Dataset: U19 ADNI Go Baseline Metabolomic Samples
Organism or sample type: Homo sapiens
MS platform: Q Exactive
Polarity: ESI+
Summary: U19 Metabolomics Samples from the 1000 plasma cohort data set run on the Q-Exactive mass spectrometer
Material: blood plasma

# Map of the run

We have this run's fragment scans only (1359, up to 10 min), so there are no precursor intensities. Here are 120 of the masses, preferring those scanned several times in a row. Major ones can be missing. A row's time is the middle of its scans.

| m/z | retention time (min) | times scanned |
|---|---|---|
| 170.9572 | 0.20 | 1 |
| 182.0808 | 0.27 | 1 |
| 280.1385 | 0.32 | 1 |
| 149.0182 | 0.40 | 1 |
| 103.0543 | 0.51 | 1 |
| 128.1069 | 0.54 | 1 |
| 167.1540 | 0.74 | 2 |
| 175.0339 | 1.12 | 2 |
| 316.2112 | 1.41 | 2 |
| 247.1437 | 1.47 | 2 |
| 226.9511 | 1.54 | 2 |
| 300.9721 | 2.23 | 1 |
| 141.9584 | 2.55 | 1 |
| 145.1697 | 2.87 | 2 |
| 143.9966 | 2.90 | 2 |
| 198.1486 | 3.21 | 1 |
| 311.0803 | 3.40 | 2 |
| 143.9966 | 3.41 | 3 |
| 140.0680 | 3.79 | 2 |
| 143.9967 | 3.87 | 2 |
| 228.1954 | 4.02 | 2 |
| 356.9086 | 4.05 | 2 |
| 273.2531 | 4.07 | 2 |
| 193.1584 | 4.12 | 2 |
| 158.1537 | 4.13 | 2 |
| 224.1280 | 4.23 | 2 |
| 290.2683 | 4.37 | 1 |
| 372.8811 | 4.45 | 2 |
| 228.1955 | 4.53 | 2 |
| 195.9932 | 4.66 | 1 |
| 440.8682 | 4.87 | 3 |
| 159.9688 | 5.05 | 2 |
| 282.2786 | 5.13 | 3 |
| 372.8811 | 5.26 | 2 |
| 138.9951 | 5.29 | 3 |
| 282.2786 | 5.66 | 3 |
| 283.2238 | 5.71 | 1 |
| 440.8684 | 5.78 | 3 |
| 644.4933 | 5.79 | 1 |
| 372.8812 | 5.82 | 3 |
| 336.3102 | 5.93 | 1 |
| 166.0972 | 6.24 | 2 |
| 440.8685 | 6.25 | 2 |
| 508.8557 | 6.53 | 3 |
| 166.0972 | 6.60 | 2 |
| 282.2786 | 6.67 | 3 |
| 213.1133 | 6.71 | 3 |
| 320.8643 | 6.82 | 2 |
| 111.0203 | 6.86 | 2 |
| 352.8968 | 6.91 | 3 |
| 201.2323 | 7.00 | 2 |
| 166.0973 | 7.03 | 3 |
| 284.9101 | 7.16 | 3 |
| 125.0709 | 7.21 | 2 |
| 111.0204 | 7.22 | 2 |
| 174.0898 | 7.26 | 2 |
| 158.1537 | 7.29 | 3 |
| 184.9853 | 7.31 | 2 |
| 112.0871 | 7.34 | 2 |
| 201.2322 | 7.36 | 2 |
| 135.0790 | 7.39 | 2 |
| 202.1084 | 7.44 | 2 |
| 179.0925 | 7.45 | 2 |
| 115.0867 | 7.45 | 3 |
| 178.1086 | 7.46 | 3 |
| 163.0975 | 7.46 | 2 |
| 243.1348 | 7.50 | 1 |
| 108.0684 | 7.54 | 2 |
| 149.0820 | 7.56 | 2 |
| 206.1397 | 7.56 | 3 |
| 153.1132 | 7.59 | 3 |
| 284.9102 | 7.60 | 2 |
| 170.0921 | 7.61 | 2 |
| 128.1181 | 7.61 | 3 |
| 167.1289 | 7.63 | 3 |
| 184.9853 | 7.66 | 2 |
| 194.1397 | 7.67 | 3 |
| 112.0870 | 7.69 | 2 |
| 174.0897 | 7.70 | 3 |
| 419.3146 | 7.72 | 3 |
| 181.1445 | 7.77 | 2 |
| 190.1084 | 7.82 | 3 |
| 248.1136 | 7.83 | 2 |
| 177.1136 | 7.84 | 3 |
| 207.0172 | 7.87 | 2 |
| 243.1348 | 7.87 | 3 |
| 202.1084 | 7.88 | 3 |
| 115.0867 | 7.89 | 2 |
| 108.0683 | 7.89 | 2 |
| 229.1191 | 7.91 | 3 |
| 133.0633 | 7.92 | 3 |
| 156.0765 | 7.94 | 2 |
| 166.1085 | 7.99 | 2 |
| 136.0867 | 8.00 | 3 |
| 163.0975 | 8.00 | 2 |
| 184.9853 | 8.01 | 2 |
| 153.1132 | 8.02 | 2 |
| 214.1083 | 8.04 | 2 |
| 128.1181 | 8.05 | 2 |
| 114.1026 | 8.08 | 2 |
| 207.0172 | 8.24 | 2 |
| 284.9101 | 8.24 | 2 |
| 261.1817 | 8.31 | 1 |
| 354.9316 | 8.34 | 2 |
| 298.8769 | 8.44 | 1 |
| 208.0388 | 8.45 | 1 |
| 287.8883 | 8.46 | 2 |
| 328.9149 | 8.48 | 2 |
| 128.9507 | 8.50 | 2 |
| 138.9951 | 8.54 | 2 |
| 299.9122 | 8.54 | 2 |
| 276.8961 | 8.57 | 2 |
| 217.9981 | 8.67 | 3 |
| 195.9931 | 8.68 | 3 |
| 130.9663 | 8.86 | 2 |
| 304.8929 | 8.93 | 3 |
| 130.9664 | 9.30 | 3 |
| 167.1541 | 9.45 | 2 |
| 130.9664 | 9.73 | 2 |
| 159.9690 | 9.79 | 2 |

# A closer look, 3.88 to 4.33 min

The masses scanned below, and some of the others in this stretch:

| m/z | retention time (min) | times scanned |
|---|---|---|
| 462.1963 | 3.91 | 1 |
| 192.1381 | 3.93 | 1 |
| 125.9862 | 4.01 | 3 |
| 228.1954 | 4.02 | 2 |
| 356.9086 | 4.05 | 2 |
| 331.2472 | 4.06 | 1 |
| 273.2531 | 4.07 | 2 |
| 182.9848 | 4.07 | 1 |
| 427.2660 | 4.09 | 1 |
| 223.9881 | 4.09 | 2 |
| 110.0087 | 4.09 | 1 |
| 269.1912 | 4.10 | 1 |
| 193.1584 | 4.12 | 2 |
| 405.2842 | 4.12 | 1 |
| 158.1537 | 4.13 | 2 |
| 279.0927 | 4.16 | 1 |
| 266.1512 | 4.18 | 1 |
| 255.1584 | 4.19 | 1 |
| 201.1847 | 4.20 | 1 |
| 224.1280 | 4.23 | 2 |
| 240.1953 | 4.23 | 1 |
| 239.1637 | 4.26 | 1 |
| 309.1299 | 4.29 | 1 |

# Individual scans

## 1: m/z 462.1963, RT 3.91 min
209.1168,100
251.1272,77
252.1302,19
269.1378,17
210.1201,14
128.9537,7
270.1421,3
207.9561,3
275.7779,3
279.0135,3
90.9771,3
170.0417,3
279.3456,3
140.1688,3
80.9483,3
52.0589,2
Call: Best ion formula, uncertain: C20H32NO11+. This scan alone may not settle the call.

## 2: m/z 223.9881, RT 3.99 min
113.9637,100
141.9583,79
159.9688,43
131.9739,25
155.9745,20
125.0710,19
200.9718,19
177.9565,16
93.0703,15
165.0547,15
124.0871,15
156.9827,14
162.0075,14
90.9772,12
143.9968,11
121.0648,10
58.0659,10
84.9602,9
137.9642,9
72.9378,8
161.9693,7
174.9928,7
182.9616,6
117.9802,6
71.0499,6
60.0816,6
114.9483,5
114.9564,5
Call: Reads as inorganic or metal-containing ion.

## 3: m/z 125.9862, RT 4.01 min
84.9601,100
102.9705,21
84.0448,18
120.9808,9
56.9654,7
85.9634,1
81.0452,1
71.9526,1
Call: Likely calcium adduct ion: CaC3H4NO2+.

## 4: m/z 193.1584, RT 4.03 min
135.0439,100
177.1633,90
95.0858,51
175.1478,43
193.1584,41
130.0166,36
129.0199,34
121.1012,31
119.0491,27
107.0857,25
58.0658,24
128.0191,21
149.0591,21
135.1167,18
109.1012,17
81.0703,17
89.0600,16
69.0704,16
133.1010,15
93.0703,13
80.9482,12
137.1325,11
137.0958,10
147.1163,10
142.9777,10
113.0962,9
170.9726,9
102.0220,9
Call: Assigned product ions: 175.1478 C13H19+, 135.1167 C10H15+, 121.1012 C9H13+, 109.1012 C8H13+, 107.0857 C8H11+, 95.0858 C7H11+. The ion is C13H21O+.

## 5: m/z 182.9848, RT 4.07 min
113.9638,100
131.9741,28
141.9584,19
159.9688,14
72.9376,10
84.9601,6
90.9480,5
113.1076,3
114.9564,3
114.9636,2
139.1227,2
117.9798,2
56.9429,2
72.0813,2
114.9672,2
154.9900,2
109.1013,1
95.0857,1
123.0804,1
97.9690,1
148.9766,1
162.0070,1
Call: Reads as inorganic or metal-containing ion.

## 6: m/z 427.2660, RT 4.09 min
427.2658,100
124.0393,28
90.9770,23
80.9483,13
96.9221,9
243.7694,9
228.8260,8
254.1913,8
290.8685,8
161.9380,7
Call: The ion is C21H40NaO7+. This ion alone may not settle the call.

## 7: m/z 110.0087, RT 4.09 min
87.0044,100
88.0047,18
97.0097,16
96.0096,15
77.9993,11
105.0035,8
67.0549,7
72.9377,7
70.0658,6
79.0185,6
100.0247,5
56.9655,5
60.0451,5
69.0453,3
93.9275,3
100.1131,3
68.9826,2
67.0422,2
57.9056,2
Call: Likely magnesium adduct ion: MgC3H4NO2+.

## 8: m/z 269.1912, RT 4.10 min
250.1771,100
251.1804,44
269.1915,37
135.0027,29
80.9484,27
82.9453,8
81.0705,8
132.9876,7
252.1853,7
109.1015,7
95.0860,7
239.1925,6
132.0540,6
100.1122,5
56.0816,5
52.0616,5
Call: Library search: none. Formula: undetermined. Low-mass fragments fit 109.1015 C8H13+.

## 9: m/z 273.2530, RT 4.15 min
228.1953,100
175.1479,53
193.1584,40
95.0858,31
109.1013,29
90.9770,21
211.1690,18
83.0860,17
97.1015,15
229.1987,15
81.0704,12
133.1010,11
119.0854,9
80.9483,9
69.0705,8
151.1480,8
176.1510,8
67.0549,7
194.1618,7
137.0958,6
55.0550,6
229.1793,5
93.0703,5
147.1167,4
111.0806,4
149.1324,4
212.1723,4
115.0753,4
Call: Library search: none. Ranked ion formulas (unconfirmed): C15H33N2O2+, score 0.24. Neutral losses: C2H7N to 228.1953. Low-mass fragments fit 97.1015 C7H13+.

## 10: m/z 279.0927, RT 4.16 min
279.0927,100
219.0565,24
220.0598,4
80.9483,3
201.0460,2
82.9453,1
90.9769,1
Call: Best ion formula, uncertain: C18H16OP+.

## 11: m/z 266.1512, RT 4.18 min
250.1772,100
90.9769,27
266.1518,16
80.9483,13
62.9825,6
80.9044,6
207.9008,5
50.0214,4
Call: Best ion formula, uncertain: C13H25KNO2+. This ion alone may not settle the call. Much of the strong signal is not assigned to this ion.

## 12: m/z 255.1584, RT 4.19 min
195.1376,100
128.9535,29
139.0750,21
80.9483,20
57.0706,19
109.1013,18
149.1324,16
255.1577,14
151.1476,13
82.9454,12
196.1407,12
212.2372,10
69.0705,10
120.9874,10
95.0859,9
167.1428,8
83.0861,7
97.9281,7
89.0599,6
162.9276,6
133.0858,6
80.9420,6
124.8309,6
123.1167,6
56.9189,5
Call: Fragment formulas: 195.1376 C12H19O2+, 139.0750 C8H11O2+, 57.0706 C4H9+. Likely formula C14H22O4 ([M+H]+, ion C14H23O4+).

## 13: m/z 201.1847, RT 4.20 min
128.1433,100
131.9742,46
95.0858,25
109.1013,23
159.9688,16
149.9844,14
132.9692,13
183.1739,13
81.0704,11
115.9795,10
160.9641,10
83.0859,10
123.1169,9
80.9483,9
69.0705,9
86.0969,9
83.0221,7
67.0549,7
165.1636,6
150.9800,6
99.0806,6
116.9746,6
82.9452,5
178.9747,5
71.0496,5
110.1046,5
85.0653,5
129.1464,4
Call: Assigned ions: 183.1739 C12H23O+, 109.1013 C8H13+, 95.0858 C7H11+, 81.0704 C6H9+. Likely formula C12H24O2 ([M+H]+, ion C12H25O2+). Much of the strong signal is not assigned to this ion.

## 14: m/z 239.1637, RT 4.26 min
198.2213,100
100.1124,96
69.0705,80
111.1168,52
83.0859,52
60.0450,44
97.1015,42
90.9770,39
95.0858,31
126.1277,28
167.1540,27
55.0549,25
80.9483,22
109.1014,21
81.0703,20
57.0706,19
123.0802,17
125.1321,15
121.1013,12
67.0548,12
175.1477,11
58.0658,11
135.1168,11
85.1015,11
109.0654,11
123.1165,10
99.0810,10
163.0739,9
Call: Fragment formulas: 111.1168 C8H15+, 97.1015 C7H13+, 83.0859 C6H11+, 69.0705 C5H9+. The ion is C14H23O3+.

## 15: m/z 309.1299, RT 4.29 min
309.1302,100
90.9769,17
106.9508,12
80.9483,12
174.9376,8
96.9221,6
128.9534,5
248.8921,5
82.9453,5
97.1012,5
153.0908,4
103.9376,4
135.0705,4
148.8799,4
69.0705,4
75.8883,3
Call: Best ion formula, uncertain: C14H22NaO6+. This ion alone may not settle the call.

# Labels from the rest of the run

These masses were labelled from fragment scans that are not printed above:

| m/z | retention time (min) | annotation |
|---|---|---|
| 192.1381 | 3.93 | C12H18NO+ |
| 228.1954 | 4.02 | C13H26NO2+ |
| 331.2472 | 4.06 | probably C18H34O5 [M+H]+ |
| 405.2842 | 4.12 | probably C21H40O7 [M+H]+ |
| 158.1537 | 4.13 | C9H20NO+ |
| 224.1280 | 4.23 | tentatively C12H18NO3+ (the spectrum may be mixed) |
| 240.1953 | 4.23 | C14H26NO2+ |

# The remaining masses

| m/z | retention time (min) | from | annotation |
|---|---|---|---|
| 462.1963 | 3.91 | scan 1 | tentatively C20H32NO11+ |
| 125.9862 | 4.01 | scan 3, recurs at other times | probably a calcium adduct ion (perhaps background, or a peak's tail) |
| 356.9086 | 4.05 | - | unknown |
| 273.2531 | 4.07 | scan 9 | unknown |
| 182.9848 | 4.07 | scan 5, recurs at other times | probably an inorganic or metal-containing ion (perhaps background, or a peak's tail) |
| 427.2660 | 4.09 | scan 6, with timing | probably [M+Na]+ of the molecule that gives 405.2842 (C21H40O7) |
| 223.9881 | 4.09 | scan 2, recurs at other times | probably an inorganic or metal-containing ion (perhaps background, or a peak's tail) |
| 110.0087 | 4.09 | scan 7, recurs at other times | probably a magnesium adduct ion (perhaps background, or a peak's tail) |
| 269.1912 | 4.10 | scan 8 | unknown |
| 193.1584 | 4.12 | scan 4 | probably C13H21O+ |
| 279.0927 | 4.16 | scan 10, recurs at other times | tentatively C18H16OP+ (perhaps background, or a peak's tail) |
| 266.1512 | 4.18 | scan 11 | tentatively C13H25KNO2+ (the spectrum may be mixed) |
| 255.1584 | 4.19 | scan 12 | probably C14H22O4 [M+H]+ |
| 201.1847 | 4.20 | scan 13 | probably C12H24O2 [M+H]+ (the spectrum may be mixed) |
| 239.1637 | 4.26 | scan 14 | C14H23O3+ |
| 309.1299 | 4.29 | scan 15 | tentatively C14H22NaO6+ |

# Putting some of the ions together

- At 4.12 min, 2 masses probably come from one molecule, C21H40O7: 405.2842 [M+H]+ and 427.2660 [M+Na]+.